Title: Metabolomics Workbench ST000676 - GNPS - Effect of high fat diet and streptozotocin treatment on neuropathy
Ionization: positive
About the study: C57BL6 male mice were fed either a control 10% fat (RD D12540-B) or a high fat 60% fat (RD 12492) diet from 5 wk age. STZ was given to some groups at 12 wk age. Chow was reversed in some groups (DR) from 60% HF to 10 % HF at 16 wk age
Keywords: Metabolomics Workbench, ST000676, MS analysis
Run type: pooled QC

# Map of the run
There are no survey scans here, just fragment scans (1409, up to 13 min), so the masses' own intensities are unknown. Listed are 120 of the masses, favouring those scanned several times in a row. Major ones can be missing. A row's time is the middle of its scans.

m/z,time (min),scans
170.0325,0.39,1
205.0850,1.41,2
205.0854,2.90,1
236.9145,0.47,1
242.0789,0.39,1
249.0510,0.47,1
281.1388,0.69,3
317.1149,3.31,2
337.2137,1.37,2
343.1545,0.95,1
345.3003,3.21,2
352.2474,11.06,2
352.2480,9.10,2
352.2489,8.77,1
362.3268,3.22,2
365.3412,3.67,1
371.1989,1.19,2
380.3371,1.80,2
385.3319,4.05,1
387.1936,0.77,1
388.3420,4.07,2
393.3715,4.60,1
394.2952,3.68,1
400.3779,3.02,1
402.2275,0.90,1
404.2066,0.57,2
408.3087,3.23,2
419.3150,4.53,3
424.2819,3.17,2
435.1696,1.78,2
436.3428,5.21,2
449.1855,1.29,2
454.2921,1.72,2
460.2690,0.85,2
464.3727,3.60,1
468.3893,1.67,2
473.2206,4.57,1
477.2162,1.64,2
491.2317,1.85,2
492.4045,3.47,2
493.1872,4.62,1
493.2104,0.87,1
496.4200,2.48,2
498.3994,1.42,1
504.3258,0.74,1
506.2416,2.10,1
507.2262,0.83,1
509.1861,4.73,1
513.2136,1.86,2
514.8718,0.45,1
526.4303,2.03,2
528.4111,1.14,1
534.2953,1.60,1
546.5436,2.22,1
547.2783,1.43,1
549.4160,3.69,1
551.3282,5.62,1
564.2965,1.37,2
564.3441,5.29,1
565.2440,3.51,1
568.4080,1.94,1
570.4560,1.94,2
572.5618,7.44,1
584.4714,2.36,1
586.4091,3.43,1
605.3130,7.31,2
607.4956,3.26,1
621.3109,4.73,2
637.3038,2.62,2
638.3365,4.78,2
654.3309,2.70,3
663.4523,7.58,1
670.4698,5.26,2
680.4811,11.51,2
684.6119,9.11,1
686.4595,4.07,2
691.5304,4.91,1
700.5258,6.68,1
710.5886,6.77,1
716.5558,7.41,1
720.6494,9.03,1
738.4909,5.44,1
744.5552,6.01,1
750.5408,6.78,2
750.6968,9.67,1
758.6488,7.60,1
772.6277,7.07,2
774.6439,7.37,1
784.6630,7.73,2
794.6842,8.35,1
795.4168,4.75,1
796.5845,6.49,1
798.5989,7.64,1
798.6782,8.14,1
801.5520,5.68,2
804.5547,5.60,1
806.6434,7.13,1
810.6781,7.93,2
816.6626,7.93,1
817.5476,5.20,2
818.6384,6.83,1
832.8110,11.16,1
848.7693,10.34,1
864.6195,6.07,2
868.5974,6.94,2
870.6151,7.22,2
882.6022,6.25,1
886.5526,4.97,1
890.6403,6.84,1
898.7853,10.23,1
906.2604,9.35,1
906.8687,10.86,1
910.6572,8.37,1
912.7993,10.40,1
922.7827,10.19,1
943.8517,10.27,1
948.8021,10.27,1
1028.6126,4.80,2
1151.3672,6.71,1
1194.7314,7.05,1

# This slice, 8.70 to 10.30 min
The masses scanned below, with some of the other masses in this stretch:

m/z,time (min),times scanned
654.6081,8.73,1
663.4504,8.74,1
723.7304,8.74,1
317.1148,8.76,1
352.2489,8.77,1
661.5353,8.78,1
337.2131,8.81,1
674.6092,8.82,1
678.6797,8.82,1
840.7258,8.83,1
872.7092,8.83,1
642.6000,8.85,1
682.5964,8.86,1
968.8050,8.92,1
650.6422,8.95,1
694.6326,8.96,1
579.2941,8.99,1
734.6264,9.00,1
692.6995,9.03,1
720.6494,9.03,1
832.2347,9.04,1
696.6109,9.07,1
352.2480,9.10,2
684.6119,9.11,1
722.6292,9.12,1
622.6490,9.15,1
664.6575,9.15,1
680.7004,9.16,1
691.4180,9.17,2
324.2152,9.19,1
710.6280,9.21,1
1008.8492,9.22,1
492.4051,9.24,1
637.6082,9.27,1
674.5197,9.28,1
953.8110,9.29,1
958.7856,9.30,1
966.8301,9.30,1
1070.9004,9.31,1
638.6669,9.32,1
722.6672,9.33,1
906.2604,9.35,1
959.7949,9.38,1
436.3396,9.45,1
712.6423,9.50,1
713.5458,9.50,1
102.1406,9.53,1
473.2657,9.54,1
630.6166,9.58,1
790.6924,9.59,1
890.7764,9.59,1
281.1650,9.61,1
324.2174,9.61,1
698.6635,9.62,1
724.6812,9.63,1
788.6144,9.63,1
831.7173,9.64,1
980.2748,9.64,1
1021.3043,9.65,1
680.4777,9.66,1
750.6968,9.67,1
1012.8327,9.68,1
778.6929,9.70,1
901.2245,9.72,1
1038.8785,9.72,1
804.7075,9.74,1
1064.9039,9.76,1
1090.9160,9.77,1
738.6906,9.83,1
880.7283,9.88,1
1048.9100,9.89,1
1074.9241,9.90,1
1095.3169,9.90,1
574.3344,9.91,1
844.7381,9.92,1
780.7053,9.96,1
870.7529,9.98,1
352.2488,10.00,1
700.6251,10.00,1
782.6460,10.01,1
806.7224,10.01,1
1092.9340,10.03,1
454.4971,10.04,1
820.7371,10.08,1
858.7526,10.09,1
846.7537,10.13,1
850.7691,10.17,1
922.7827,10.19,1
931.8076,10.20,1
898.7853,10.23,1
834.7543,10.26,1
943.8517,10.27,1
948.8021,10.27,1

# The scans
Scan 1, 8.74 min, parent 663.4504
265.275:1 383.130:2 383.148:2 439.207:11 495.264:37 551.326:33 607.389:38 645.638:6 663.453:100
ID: Tentatively Tris(2,4-di-tert-butylphenyl)phosphate, CC(C)(C)c1ccc(OP(=O)(Oc2ccc(C(C)(C)C)cc2C(C)(C)C)Oc2ccc(C(C)(C)C)cc2C(C)(C)C)c(C(C)(C)C)c1 (C42H63O4P, [M+H]+).
Structure candidates for C42H63O4P [M+H]+, most likely first:
  Tris(2,4-di-tert-butylphenyl)phosphate, CC(C)(C)c1ccc(OP(=O)(Oc2ccc(C(C)(C)C)cc2C(C)(C)C)Oc2ccc(C(C)(C)C)cc2C(C)(C)C)c(C(C)(C)C)c1 (0.68)
  tris(3,5-ditert-butylphenyl) phosphate, CC(C)(C)c1cc(OP(=O)(Oc2cc(C(C)(C)C)cc(C(C)(C)C)c2)Oc2cc(C(C)(C)C)cc(C(C)(C)C)c2)cc(C(C)(C)C)c1 (0.04)
  not listed (0.28)
Assigned peaks:
  663.453 C42H64O4P+ precursor
  607.389 C38H56O4P+ loss of C4H8
  551.326 C34H48O4P+
  495.264 C30H40O4P+

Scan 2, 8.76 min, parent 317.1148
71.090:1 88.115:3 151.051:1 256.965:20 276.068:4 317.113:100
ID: Ion formula probably C16H22KO4+. This ion alone may not settle the call.

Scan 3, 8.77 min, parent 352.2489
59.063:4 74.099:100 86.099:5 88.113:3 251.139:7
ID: The ion is C20H34NO4+. A better scan would help confirm this.

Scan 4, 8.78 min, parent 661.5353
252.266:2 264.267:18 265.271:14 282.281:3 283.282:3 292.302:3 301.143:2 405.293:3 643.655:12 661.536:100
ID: Ion formula probably C36H73N2O8+. A better scan would help confirm this.

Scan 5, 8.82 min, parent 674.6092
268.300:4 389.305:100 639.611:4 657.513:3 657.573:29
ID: Ion C43H80NO4+, likely [M+NH4]+ of C43H76O4; structure open.
Assigned peaks:
  389.305 C25H41O3+
  268.300 C18H38N+

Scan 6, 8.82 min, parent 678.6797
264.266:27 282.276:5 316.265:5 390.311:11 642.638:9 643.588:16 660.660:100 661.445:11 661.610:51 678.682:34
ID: Ion formula probably C44H88NO3+. A better scan would help confirm this.

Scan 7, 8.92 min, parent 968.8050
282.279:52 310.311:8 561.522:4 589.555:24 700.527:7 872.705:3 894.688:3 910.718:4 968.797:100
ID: [M+H]+ of C57H110NO8P; a weak lead is CCCCCCCCC=CCCCCCCCC(=O)OC(COC=CCCCCCCCCCCCCCCCC)COP(=O)(O)OCCNC(=O)CCCCCCCCCCCCCCC or something close to it.
Assigned peaks:
  968.797 C57H111NO8P+ precursor
  872.705 C50H99NO8P+ loss of C7H12
  700.527 C39H75NO7P+
  589.555 C39H73O3+
  561.522 C37H69O3+
  310.311 C20H40NO+
  282.279 C18H36NO+

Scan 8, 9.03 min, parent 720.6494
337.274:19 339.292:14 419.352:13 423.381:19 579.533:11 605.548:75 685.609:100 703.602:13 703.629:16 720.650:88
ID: Ion C45H86NO5+, likely [M+NH4]+ of C45H82O5; structure open. Likely class: Glycerolipids.
Assigned peaks:
  720.650 C45H86NO5+ precursor
  685.609 C45H81O4+ loss of H2O + NH3
  605.548 C39H73O4+
  579.533 C37H71O4+
  423.381 C27H51O3+
  419.352 C27H47O3+
  339.292 C24H37N+•
  337.274 C21H37O3+

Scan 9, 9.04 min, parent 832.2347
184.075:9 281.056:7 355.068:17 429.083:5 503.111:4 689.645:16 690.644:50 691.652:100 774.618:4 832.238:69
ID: Reads as siloxane background ion. A better scan would help confirm this.

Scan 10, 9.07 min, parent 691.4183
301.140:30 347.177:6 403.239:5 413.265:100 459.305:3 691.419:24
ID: Ion formula probably C40H60NaO8+. A better scan would help confirm this.
Assigned peaks:
  691.419 C40H60NaO8+ precursor
  301.140 C16H22NaO4+

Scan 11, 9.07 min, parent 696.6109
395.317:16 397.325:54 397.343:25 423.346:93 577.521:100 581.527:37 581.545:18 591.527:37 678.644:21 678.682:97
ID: Ion formula probably C42H82NO6+. A better scan would help confirm this.

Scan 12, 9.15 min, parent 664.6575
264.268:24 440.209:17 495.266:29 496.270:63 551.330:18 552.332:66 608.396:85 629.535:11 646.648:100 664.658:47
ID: Ion C43H86NO3+, likely [M+H]+ of C43H85NO3; structure open.

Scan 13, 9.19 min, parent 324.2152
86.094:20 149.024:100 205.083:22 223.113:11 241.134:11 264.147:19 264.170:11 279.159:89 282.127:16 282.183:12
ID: Precursor loses C2H7N to 279.159. Candidate ion formulas, none certain: C18H30NO4+, score 0.12. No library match.

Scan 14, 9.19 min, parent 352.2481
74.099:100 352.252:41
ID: The ion is C20H34NO4+. A better scan would help confirm this.

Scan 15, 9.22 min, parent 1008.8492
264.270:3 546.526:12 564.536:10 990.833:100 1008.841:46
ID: Ion C60H114NO10+, likely [M+H]+ of C60H113NO10; structure open. Likely class: Sphingolipids. A better scan would help confirm this.
Structure candidates for C60H113NO10 [M+H]+, most likely first:
  CCCCCCC=CCCCCCCCCCC(=O)OC1C(OCC(NC(=O)C(O)CCCCCCCCCCCCCCCC)C(O)C=CCCCCCCCCCCCCC)OC(CO)C(O)C1O (0.40)
  not listed (0.60)
Assigned peaks:
  1008.841 C60H114NO10+ precursor
  990.833 C60H112NO9+ loss of H2O
  564.536 C36H70NO3+

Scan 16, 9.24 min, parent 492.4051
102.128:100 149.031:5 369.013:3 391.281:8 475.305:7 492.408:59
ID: Ion formula probably C30H54NO4+. A better scan would help confirm this.
Assigned peaks:
  492.408 C30H54NO4+ precursor
  102.128 C6H16N+

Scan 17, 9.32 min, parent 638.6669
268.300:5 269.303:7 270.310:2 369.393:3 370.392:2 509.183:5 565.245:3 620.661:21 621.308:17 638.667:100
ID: Ion formula probably C42H86NO2+. What was isolated is the M+2 isotope of that ion.

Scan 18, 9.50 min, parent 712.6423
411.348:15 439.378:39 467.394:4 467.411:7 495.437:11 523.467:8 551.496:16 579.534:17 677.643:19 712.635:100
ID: Lipid: TG 40:0 (C43H82O6, [M+NH4]+).
Assigned peaks:
  579.534 C37H71O4+
  495.437 C31H59O4+
  467.411 C29H55O4+
  439.378 C27H51O4+
  411.348 C25H47O4+

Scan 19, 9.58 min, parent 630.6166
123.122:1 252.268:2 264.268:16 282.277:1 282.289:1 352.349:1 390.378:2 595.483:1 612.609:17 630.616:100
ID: ceramide; Cer 18:1;O2/24:1; C42H81NO3; [M+H-H2O]+. Double-bond positions are not determined.
Assigned peaks:
  630.616 C42H80NO2+ precursor
  612.609 C42H78NO+ loss of H2O
  282.277 C18H36NO+
  264.268 C18H34N+
  252.268 C17H34N+

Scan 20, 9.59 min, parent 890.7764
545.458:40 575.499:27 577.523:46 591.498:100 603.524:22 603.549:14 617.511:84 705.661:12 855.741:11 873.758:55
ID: The ion is C55H104NO7+.
Assigned peaks:
  873.758 C55H101O7+ loss of NH3
  855.741 C55H99O6+ loss of H2O + NH3
  617.511 C39H69O5+
  603.524 C38H69NO4+•
  591.498 C37H67O5+
  545.458 C35H61O4+

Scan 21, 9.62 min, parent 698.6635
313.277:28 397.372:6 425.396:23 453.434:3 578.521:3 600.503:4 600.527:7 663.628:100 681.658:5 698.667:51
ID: The ion is C43H88NO5+. Likely class: Glycerolipids.
Assigned peaks:
  698.667 C43H88NO5+ precursor
  663.628 C43H83O4+ loss of H2O + NH3
  425.396 C27H53O3+
  313.277 C22H35N+•

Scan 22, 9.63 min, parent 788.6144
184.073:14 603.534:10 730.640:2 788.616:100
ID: Ion C44H87NO8P+, likely [M+H]+ of C44H86NO8P; structure open. Likely class: Glycerophospholipids.
Assigned peaks:
  788.616 C44H87NO8P+ precursor
  603.534 C39H71O4+
  184.073 C5H15NO4P+

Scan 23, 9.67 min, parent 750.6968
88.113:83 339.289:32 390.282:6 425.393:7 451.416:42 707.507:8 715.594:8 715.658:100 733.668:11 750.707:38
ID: The ion is C47H92NO5+.
Assigned peaks:
  733.668 C47H89O5+ loss of NH3
  715.658 C47H87O4+ loss of H2O + NH3
  451.416 C29H55O3+
  339.289 C21H39O3+

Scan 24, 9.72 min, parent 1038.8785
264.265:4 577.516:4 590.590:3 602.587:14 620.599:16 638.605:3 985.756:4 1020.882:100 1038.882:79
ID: Ion C62H120NO10+, likely [M+H]+ of C62H119NO10; structure open. Likely class: Sphingolipids.
Assigned peaks:
  1038.882 C62H120NO10+ precursor
  1020.882 C62H118NO9+ loss of H2O
  620.599 C40H78NO3+
  602.587 C40H76NO2+

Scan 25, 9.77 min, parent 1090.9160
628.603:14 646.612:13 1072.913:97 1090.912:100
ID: [M+H]+ of C66H123NO10; a weak lead is CCCCCCC=CCCCCCCCCCC(=O)OC1C(OCC(NC(=O)C(O)CCCCCCCCCCCCCCC=CCCCCCCCC)C(O)C=CCCCCCCCCCCC)OC(CO)C(O)C1O or something close to it. Likely class: Sphingolipids.
Assigned peaks:
  1090.912 C66H124NO10+ precursor
  1072.913 C66H122NO9+ loss of H2O
  646.612 C42H80NO3+
  628.603 C42H78NO2+

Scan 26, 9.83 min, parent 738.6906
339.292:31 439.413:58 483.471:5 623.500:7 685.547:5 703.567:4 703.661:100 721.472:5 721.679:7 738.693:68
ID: The ion is C46H92NO5+. Likely class: Glycerolipids.
Assigned peaks:
  738.693 C46H92NO5+ precursor
  703.661 C46H87O4+ loss of H2O + NH3
  439.413 C28H55O3+
  339.292 C24H37N+•

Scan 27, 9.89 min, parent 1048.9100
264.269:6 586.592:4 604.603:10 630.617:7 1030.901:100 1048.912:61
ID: Ion formula probably C64H122NO9+. Likely class: Sphingolipids.
Assigned peaks:
  1048.912 C64H122NO9+ precursor
  1030.901 C64H120NO8+ loss of H2O
  630.617 C42H80NO2+
  604.603 C40H78NO2+
  264.269 C18H34N+

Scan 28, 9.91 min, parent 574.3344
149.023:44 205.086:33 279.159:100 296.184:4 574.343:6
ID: Candidate ion formulas, none certain: C25H53NO11P+, score 0.23; C30H49NNaO8+, score 0.12; C32H48NO8+, score 0.12. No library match.

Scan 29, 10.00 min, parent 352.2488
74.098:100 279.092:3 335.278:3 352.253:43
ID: Ion formula probably C20H34NO4+. A better scan would help confirm this.

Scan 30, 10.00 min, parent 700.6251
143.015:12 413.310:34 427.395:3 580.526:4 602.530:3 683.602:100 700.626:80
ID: [M+NH4]+ of C42H82O4S; a weak lead is octadecyl 3-(3-octadecoxy-3-oxopropyl)sulfanylpropanoate, CCCCCCCCCCCCCCCCCCOC(=O)CCSCCC(=O)OCCCCCCCCCCCCCCCCCC or something close to it.
Assigned peaks:
  700.626 C42H86NO4S+ precursor
  683.602 C42H83O4S+ loss of NH3
  143.015 C6H7O2S+

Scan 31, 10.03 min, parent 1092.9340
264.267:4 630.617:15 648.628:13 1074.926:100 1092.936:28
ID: Ion C66H126NO10+, likely [M+H]+ of C66H125NO10; structure open. Likely class: Sphingolipids.
Structure candidates for C66H125NO10 [M+H]+, most likely first:
  CCCCCCC=CCCCCCCCCCC(=O)OC1C(OCC(NC(=O)C(O)CCCCCCCCCCCCCCCCCCCCCC)C(O)C=CCCCCCCCCCCCCC)OC(CO)C(O)C1O (0.15)
  not listed (0.85)
Assigned peaks:
  1092.936 C66H126NO10+ precursor
  1074.926 C66H124NO9+ loss of H2O
  648.628 C42H82NO3+
  630.617 C42H80NO2+

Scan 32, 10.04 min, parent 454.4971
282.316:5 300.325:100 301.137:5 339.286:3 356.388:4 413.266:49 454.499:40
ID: The ion is C30H64NO+.
Assigned peaks:
  454.499 C30H64NO+ precursor
  300.325 C19H42NO+
  282.316 C19H40N+

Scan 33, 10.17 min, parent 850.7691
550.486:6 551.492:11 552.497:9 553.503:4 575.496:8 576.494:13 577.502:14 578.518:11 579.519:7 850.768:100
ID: Ion formula probably C53H102NO6+. What was isolated is the M+2 isotope of that ion.

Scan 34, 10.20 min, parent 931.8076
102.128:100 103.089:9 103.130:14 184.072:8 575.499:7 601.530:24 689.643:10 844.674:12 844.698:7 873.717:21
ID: Ion formula probably C57H107N2O7+. This ion alone may not settle the call.
Assigned peaks:
  844.698 C52H94NO7+ loss of C5H13N
  601.530 C38H69N2O3+
  102.128 C6H16N+

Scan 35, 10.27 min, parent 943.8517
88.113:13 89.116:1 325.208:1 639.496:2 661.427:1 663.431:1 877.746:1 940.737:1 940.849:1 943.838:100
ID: Fragments with one fitting formula: 88.113 C5H14N+. Formula: undetermined. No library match.

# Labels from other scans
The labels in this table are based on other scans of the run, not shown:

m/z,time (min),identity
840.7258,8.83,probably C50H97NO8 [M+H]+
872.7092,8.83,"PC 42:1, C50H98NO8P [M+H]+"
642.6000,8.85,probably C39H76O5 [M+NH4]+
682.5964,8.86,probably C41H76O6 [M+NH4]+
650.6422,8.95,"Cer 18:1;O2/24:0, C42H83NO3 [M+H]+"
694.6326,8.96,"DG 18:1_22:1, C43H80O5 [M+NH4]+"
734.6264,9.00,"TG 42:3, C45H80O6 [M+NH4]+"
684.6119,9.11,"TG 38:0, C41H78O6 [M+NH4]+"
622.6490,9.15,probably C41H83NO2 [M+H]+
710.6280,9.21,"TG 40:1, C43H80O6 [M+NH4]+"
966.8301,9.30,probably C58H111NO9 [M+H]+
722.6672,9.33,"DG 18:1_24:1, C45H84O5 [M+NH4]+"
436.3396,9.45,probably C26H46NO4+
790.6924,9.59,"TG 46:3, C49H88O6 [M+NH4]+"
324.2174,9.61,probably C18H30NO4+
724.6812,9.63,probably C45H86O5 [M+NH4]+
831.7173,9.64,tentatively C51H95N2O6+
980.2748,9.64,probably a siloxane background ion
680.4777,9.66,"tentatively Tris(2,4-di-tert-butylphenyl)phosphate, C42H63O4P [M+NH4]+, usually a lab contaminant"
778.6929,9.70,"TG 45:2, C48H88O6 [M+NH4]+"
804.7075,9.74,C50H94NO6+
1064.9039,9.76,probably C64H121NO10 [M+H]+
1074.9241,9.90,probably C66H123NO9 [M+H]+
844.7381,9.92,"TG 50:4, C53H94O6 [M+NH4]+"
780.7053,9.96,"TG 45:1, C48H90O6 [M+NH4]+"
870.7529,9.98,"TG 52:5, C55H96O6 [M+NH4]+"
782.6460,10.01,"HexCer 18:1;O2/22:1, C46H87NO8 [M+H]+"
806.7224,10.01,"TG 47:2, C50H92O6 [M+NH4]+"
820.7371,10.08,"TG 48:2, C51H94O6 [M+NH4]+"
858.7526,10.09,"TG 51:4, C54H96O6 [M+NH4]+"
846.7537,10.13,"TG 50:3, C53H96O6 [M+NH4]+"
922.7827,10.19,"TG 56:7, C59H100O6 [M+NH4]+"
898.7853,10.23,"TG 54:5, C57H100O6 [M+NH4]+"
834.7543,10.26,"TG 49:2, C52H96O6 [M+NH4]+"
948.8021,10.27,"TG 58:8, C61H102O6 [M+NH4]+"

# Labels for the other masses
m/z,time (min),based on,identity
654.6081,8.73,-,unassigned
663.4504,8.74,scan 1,"tentatively Tris(2,4-di-tert-butylphenyl)phosphate, C42H63O4P [M+H]+, usually a lab contaminant"
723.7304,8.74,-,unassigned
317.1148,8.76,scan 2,tentatively C16H22KO4+
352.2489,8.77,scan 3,probably C20H34NO4+
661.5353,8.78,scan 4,tentatively C36H73N2O8+
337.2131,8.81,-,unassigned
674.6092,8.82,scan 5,probably C43H76O4 [M+NH4]+
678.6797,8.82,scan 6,tentatively C44H88NO3+
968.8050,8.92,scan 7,"tentatively CCCCCCCCC=CCCCCCCCC(=O)OC(COC=CCCCCCCCCCCCCCCCC)COP(=O)(O)OCCNC(=O)CCCCCCCCCCCCCCC or an isomer, C57H110NO8P [M+H]+"
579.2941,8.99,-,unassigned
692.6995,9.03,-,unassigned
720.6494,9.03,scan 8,probably C45H82O5 [M+NH4]+
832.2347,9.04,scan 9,probably a siloxane background ion
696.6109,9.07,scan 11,tentatively C42H82NO6+
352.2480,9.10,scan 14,probably C20H34NO4+
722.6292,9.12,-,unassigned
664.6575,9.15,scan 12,probably C43H85NO3 [M+H]+
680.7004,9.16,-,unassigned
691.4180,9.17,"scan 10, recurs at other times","tentatively C40H60NaO8+ (perhaps background, or a peak's tail)"
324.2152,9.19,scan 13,unassigned
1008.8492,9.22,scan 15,probably C60H113NO10 [M+H]+
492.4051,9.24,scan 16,tentatively C30H54NO4+
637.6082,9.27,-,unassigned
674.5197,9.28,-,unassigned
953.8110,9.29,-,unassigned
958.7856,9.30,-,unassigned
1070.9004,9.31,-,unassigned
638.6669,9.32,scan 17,perhaps an isotope peak of C42H86NO2+
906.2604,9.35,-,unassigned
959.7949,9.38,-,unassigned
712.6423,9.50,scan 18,"TG 40:0, C43H82O6 [M+NH4]+"
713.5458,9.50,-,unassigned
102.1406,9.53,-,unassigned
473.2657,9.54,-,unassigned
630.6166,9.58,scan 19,"Cer 18:1;O2/24:1, C42H81NO3 [M+H-H2O]+"
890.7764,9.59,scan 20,C55H104NO7+
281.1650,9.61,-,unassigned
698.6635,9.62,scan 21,C43H88NO5+
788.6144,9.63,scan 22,probably C44H86NO8P [M+H]+
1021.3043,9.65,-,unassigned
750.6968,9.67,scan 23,C47H92NO5+
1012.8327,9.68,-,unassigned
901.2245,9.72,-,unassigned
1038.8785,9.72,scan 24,probably C62H119NO10 [M+H]+
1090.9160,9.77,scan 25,"tentatively CCCCCCC=CCCCCCCCCCC(=O)OC1C(OCC(NC(=O)C(O)CCCCCCCCCCCCCCC=CCCCCCCCC)C(O)C=CCCCCCCCCCCC)OC(CO)C(O)C1O or an isomer, C66H123NO10 [M+H]+"
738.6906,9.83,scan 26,C46H92NO5+
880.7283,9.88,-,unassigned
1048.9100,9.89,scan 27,tentatively C64H122NO9+
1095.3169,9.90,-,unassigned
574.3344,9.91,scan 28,unassigned
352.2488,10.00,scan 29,tentatively C20H34NO4+
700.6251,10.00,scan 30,"tentatively octadecyl 3-(3-octadecoxy-3-oxopropyl)sulfanylpropanoate or an isomer, C42H82O4S [M+NH4]+, usually a lab contaminant"
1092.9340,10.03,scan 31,probably C66H125NO10 [M+H]+
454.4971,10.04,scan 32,C30H64NO+
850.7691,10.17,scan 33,perhaps an isotope peak of C53H102NO6+
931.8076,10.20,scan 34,tentatively C57H107N2O7+
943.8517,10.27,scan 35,unassigned